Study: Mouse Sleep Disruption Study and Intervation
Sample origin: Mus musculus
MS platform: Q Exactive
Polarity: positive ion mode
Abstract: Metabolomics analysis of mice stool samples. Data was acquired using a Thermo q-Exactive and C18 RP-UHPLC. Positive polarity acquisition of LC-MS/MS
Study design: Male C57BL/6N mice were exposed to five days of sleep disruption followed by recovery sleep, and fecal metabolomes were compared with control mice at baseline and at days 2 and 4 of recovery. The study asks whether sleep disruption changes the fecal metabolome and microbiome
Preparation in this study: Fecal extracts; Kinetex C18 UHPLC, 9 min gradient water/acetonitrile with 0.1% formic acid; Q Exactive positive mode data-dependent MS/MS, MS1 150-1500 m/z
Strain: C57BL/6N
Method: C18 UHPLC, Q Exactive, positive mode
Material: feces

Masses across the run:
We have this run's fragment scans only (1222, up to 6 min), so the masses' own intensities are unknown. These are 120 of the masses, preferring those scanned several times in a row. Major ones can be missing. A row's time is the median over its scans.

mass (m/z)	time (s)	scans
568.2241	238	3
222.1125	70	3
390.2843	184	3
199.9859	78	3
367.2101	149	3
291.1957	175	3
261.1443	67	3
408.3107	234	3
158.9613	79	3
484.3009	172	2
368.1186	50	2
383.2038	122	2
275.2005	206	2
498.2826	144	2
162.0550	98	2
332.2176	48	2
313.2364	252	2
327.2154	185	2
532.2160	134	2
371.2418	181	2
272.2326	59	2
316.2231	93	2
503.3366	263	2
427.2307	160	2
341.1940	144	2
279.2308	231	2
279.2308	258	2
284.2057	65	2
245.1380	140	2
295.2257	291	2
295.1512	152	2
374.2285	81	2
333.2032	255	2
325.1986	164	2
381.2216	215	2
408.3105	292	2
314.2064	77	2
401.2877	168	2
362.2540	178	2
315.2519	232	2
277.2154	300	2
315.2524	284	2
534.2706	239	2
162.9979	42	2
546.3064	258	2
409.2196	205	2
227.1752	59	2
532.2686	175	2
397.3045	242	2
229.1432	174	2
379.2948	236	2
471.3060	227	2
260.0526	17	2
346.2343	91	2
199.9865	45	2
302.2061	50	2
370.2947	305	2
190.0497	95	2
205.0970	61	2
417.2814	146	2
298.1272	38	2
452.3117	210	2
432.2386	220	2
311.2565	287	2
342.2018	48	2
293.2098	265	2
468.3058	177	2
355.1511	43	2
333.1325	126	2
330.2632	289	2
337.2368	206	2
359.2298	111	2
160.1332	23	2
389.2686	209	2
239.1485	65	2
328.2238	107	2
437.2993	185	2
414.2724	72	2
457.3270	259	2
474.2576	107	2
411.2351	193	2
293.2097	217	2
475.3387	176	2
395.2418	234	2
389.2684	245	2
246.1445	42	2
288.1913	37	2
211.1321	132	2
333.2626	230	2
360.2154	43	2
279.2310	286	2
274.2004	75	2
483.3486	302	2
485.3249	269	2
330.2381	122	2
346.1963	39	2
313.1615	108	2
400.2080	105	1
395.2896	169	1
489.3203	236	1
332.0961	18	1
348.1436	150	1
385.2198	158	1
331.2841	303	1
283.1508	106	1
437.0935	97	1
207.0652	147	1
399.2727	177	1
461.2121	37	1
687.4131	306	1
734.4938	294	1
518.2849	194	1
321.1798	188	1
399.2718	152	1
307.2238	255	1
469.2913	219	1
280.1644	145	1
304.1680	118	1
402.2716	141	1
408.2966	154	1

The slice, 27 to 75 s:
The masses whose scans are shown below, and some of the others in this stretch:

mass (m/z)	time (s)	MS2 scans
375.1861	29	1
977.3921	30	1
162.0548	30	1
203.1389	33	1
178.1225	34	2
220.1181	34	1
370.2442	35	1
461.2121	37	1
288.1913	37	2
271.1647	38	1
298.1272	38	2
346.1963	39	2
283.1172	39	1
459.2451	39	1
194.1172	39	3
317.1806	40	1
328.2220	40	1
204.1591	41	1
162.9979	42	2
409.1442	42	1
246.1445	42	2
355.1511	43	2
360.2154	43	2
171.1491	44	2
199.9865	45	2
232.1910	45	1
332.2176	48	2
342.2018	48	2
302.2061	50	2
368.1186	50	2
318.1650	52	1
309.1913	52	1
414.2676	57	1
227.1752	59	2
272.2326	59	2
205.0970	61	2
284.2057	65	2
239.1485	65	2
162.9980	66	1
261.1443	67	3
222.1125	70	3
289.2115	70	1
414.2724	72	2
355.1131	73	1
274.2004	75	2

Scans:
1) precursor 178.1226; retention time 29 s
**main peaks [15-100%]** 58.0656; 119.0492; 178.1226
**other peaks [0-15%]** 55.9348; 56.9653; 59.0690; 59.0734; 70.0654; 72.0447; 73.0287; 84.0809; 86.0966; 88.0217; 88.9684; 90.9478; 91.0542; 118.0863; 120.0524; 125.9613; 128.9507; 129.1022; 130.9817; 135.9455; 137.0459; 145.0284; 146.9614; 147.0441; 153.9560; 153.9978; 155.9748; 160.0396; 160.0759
[M]+ of C11H16NO, probably trimethyl(phenacyl)azanium, C[N+](C)(C)CC(=O)c1ccccc1. (p = 0.74).
Assigned peaks:
- 58.0656 C3H8N+ dimethyliminium
- 70.0654 C4H8N+
- 72.0447 C3H6NO+
- 84.0809 C5H10N+
- 86.0966 C5H12N+
- 91.0542 C7H7+
- 119.0492 C8H7O+ (piece *CC(=O)c1ccccc1)
- 178.1226 C11H16NO+ (precursor)
Structure candidates for C11H16NO [M]+, most likely first:
- trimethyl(phenacyl)azanium, C[N+](C)(C)CC(=O)c1ccccc1 (0.74)
- none of these (0.26)

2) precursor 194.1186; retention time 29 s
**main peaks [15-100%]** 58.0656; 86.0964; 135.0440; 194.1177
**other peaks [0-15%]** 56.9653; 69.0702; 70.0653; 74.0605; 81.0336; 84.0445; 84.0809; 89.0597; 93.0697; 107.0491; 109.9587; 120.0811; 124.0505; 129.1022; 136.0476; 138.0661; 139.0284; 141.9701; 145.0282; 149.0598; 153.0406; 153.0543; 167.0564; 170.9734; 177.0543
Ion formula probably C11H16NO2+. (p = 0.71).
Assigned peaks:
- 58.0656 C3H8N+
- 69.0702 C5H9+
- 70.0653 C4H8N+
- 84.0445 C4H6NO+
- 84.0809 C5H10N+
- 86.0964 C5H12N+
- 107.0491 C7H7O+
- 120.0811 C8H10N+
- 135.0440 C8H7O2+
- 149.0598 C9H9O2+
- 194.1177 C11H16NO2+ (precursor)

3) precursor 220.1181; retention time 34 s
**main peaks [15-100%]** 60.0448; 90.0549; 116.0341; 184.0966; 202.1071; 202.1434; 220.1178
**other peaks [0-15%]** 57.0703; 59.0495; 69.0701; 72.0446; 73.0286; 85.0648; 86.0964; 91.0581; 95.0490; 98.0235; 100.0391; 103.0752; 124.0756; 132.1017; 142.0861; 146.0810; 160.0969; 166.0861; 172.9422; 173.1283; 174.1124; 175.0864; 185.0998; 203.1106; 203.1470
[M+H]+ of C9H17NO5, probably pantothenic acid, CC(C)(CO)C(O)C(=O)NCCC(=O)O. (p = 0.83).
Assigned peaks:
- 60.0448 C2H6NO+
- 72.0446 C3H6NO+
- 85.0648 C5H9O+
- 86.0964 C5H12N+
- 90.0549 C3H8NO2+
- 98.0235 C4H4NO2+
- 103.0752 C5H11O2+ (piece *C(O)C(C)(C)CO)
- 116.0341 C4H6NO3+ (piece *C(=O)NCCC(=O)O)
- 124.0756 C7H10NO+
- 132.1017 C6H14NO2+
- 142.0861 C7H12NO2+
- 146.0810 C6H12NO3+ (piece *NC(=O)C(O)C(C)(C)CO)
- 184.0966 C9H14NO3+
- 202.1071 C9H16NO4+
- 220.1178 C9H18NO5+ (precursor)
Structure candidates for C9H17NO5 [M+H]+, most likely first:
- pantothenic acid, CC(C)(CO)C(O)C(=O)NCCC(=O)O (0.83)
- none of these (0.17)

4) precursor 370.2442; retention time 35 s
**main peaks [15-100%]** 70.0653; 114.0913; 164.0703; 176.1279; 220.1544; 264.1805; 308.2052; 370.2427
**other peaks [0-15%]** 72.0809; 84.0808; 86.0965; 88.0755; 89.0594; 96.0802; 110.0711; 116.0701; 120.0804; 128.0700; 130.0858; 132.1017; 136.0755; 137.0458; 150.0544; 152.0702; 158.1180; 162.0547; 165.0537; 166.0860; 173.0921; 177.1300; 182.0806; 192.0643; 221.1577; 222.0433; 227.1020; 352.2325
Ion formula probably C17H32N5O4+. (p = 0.55).
Assigned peaks:
- 70.0653 C4H8N+
- 72.0809 C4H10N+
- 84.0808 C5H10N+
- 86.0965 C5H12N+
- 88.0755 C4H10NO+
- 96.0802 C6H10N+
- 110.0711 C5H8N3+
- 114.0913 C6H12NO+
- 116.0701 C5H10NO2+
- 120.0804 C8H10N+
- 128.0700 C6H10NO2+
- 130.0858 C6H12NO2+
- 132.1017 C6H14NO2+
- 136.0755 C8H10NO+
- 137.0458 C5H5N4O+
- 150.0544 C8H8NO2+
- 152.0702 C8H10NO2+
- 158.1180 C8H16NO2+
- 162.0547 C9H8NO2+
- 164.0703 C9H10NO2+
- 165.0537 C9H9O3+
- 166.0860 C9H12NO2+
- 173.0921 C7H13N2O3+
- 176.1279 C8H18NO3+
- 182.0806 C9H12NO3+
- 227.1020 C10H15N2O4+
- 264.1805 C13H22N5O+
- 352.2325 C17H30N5O3+
- 370.2427 C17H32N5O4+ (precursor)

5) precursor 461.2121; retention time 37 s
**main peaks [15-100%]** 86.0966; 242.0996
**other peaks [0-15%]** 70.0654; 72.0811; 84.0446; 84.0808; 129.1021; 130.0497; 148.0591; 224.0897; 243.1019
Elutes with scan 3, and the two masses fit one molecule, C9H17NO5, as [M+H]+ there and [2M+Na]+ here. The ion is then C18H34N2NaO10+.
Assigned peaks:
- 70.0654 C4H8N+
- 72.0811 C4H10N+
- 86.0966 C5H12N+
- 242.0996 C9H17NNaO5+

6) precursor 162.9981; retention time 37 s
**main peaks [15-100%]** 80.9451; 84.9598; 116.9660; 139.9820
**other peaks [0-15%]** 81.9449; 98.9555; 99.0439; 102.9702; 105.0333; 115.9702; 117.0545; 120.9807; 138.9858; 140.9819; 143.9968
Likely inorganic or metal-containing ion. (p = 0.80)

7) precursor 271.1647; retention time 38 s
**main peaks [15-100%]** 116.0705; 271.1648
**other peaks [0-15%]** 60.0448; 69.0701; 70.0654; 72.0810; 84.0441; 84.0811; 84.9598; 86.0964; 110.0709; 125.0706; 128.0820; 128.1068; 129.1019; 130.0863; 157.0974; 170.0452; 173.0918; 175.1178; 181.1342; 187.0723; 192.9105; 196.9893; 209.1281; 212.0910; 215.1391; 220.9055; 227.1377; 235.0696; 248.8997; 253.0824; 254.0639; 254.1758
Likely formula C13H22N2O4 ([M+H]+, ion C13H23N2O4+). (p = 0.87).
Assigned peaks:
- 70.0654 C4H8N+
- 72.0810 C4H10N+
- 84.0811 C5H10N+
- 86.0964 C5H12N+
- 116.0705 C5H10NO2+
- 128.1068 C7H14NO+
- 129.1019 C6H13N2O+
- 130.0863 C6H12NO2+
- 157.0974 C7H13N2O2+
- 173.0918 C7H13N2O3+
- 209.1281 C11H17N2O2+
- 215.1391 C10H19N2O3+
- 227.1377 C11H19N2O3+
- 271.1648 C13H23N2O4+ (precursor)
Structure candidates for C13H22N2O4 [M+H]+, most likely first:
- CC(=O)NC(CC(C)C)C(=O)N1CCCC1C(=O)O (0.09)
- 1-[2-(hexanoylamino)acetyl]pyrrolidine-2-carboxylic acid, CCCCCC(=O)NCC(=O)N1CCCC1C(=O)O (0.05)
- none of these (0.86)

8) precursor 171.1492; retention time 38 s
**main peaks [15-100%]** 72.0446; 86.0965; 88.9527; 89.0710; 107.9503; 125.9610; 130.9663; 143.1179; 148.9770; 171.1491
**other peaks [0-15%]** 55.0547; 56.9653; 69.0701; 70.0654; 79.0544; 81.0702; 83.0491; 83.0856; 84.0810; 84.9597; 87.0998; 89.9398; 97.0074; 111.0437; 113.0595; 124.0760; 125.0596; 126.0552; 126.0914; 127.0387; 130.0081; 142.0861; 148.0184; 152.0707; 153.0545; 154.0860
Ion formula probably C9H19N2O+.

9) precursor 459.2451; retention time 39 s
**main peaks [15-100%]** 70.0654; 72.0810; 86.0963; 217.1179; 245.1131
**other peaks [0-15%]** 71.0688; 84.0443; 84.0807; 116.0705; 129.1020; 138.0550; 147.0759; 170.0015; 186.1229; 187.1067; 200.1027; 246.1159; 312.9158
Likely formula C20H34N4O8 ([M+H]+, ion C20H35N4O8+). (p = 0.91). Likely class: Polypeptides.
Assigned peaks:
- 70.0654 C4H8N+
- 72.0810 C4H10N+
- 84.0443 C4H6NO+
- 84.0807 C5H10N+
- 86.0963 C5H12N+
- 116.0705 C5H10NO2+
- 129.1020 C6H13N2O+
- 138.0550 C7H8NO2+
- 147.0759 C5H11N2O3+
- 186.1229 C8H16N3O2+
- 187.1067 C8H15N2O3+
- 200.1027 C8H14N3O3+
- 217.1179 C9H17N2O4+
- 245.1131 C10H17N2O5+

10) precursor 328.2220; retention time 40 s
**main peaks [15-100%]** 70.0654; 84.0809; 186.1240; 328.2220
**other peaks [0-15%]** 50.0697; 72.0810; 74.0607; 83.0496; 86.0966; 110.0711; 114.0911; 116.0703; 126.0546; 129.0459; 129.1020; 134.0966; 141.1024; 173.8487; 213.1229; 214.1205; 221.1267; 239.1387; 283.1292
Likely formula C16H29N3O4 ([M+H]+, ion C16H30N3O4+). (p = 0.77).
Assigned peaks:
- 70.0654 C4H8N+
- 72.0810 C4H10N+
- 74.0607 C3H8NO+
- 83.0496 C5H7O+
- 84.0809 C5H10N+
- 86.0966 C5H12N+
- 110.0711 C5H8N3+
- 114.0911 C6H12NO+
- 116.0703 C5H10NO2+
- 126.0546 C6H8NO2+
- 129.1020 C6H13N2O+
- 134.0966 C9H12N+
- 141.1024 C7H13N2O+
- 186.1240 C8H16N3O2+
- 213.1229 C10H17N2O3+
- 239.1387 C12H19N2O3+
- 328.2220 C16H30N3O4+ (precursor)

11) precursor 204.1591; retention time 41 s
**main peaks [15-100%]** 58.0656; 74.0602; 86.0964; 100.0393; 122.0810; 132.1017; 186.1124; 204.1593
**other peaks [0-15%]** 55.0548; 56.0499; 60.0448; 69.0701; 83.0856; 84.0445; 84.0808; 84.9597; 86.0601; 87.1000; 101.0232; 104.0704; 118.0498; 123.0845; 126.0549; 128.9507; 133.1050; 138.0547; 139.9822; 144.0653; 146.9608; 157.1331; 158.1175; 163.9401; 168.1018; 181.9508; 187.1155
Likely formula C10H21NO3 ([M+H]+, ion C10H22NO3+). (p = 0.80).
Assigned peaks:
- 56.0499 C3H6N+
- 58.0656 C3H8N+
- 60.0448 C2H6NO+
- 69.0701 C5H9+
- 74.0602 C3H8NO+
- 83.0856 C6H11+
- 86.0601 C4H8NO+
- 86.0964 C5H12N+
- 100.0393 C4H6NO2+
- 104.0704 C4H10NO2+
- 122.0810 C4H12NO3+
- 132.1017 C6H14NO2+
- 204.1593 C10H22NO3+ (precursor)

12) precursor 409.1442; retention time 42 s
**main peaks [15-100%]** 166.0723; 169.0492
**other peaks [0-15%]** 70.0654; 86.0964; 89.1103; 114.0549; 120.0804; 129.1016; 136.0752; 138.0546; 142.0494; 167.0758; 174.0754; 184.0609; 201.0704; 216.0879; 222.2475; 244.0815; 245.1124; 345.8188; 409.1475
Formula candidates: C15H25N2O11+, score 0.50. Top candidate: [M+H]+ of C15H24N2O11. Assuming C15H25N2O11+: peaks explained: 245.1124 C10H17N2O5+, 244.0815 C10H14NO6+, 174.0754 C7H12NO4+, 169.0492 C8H9O4+, 142.0494 C6H8NO3+, 120.0804 C8H10N+, 114.0549 C5H8NO2+, 70.0654 C4H8N+.

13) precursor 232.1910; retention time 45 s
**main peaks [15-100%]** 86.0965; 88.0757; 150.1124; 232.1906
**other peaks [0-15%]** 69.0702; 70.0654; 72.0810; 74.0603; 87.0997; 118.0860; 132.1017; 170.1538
Ion formula probably C12H26NO3+. (p = 0.86).
Assigned peaks:
- 69.0702 C5H9+
- 74.0603 C3H8NO+
- 86.0965 C5H12N+
- 88.0757 C4H10NO+
- 150.1124 C6H16NO3+
- 232.1906 C12H26NO3+ (precursor)

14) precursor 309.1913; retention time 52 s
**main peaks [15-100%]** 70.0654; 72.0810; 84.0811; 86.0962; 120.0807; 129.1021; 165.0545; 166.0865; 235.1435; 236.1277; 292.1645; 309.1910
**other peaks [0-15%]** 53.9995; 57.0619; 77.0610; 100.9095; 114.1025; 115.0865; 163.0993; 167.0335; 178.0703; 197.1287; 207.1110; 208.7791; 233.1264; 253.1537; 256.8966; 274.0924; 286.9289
Ion formula probably C15H25N4O3+. (p = 0.67).
Assigned peaks:
- 70.0654 C4H8N+
- 72.0810 C4H10N+
- 84.0811 C5H10N+
- 86.0962 C5H12N+
- 114.1025 C5H12N3+
- 115.0865 C5H11N2O+
- 120.0807 C8H10N+
- 129.1021 C6H13N2O+
- 165.0545 C9H9O3+
- 166.0865 C9H12NO2+
- 197.1287 C10H17N2O2+
- 235.1435 C13H19N2O2+
- 236.1277 C13H18NO3+
- 253.1537 C13H21N2O3+
- 292.1645 C15H22N3O3+
- 309.1910 C15H25N4O3+ (precursor)

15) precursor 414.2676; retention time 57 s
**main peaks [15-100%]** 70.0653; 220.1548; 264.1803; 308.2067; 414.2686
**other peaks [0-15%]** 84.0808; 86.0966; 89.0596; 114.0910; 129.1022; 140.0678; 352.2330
Likely formula C18H39NO9 ([M+H]+, ion C18H40NO9+). (p = 0.86).
Assigned peaks:
- 70.0653 C4H8N+
- 84.0808 C5H10N+
- 86.0966 C5H12N+
- 89.0596 C4H9O2+
- 114.0910 C6H12NO+
- 220.1548 C10H22NO4+
- 264.1803 C12H26NO5+
- 308.2067 C14H30NO6+
- 352.2330 C16H34NO7+
- 414.2686 C18H40NO9+ (precursor)

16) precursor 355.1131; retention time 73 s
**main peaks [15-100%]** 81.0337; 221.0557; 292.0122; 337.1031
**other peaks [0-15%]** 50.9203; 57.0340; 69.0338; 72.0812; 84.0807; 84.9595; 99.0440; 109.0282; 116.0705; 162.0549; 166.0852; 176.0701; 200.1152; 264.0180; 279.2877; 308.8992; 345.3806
Likely formula C15H18N2O8 ([M+H]+, ion C15H19N2O8+). (p = 0.90).
Assigned peaks:
- 57.0340 C3H5O+
- 69.0338 C4H5O+
- 72.0812 C4H10N+
- 81.0337 C5H5O+
- 84.0807 C5H10N+
- 99.0440 C5H7O2+
- 109.0282 C6H5O2+
- 116.0705 C5H10NO2+
- 162.0549 C9H8NO2+
- 166.0852 C9H12NO2+
- 176.0701 C10H10NO2+
- 221.0557 C10H9N2O4+
- 337.1031 C15H17N2O7+

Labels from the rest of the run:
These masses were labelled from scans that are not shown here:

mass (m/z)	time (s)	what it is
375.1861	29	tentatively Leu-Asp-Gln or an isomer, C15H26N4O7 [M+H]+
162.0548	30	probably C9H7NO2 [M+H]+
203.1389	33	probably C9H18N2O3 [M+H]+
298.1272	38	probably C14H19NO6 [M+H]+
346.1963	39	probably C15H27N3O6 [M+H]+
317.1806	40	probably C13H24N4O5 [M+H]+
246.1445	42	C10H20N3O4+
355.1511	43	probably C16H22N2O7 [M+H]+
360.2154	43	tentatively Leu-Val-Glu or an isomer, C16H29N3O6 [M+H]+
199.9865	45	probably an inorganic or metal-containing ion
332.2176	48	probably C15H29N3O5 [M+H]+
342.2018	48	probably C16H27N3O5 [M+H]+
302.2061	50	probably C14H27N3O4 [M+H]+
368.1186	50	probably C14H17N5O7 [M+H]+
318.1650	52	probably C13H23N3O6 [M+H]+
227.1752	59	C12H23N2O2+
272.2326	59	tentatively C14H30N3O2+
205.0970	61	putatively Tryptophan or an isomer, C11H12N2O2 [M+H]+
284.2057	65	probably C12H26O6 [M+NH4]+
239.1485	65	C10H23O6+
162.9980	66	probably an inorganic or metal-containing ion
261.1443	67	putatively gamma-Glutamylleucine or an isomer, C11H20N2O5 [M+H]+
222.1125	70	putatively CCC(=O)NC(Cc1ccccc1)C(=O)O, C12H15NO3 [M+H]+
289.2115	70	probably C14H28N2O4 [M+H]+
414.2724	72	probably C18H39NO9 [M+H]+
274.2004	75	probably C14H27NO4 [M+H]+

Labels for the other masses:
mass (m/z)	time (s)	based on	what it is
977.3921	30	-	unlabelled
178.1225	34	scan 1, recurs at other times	likely trimethyl(phenacyl)azanium, C11H16NO [M]+ (perhaps background, or a peak's tail)
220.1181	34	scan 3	likely pantothenic acid, C9H17NO5 [M+H]+
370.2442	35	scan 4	tentatively C17H32N5O4+
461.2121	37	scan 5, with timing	probably [2M+Na]+ of the molecule that gives 220.1181 (likely pantothenic acid)
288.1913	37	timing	probably [M+NH4]+ of the molecule that gives 271.1647 (C13H22N2O4)
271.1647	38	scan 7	probably C13H22N2O4 [M+H]+
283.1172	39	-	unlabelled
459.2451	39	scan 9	probably C20H34N4O8 [M+H]+
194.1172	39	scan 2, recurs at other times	tentatively C11H16NO2+ (perhaps background, or a peak's tail)
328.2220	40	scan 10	probably C16H29N3O4 [M+H]+
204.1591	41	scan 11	probably C10H21NO3 [M+H]+
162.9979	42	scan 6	probably an inorganic or metal-containing ion
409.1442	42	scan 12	unlabelled
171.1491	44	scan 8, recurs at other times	tentatively C9H19N2O+ (perhaps background, or a peak's tail)
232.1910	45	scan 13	tentatively C12H26NO3+
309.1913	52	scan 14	tentatively C15H25N4O3+
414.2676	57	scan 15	probably C18H39NO9 [M+H]+
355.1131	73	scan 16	probably C15H18N2O8 [M+H]+

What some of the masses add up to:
- At 34 s, 2 masses probably come from one molecule, likely pantothenic acid (C9H17NO5): 220.1181 [M+H]+ and 461.2121 [2M+Na]+.
- At 38 s, 2 masses probably come from one molecule, C13H22N2O4: 271.1647 [M+H]+ and 288.1913 [M+NH4]+.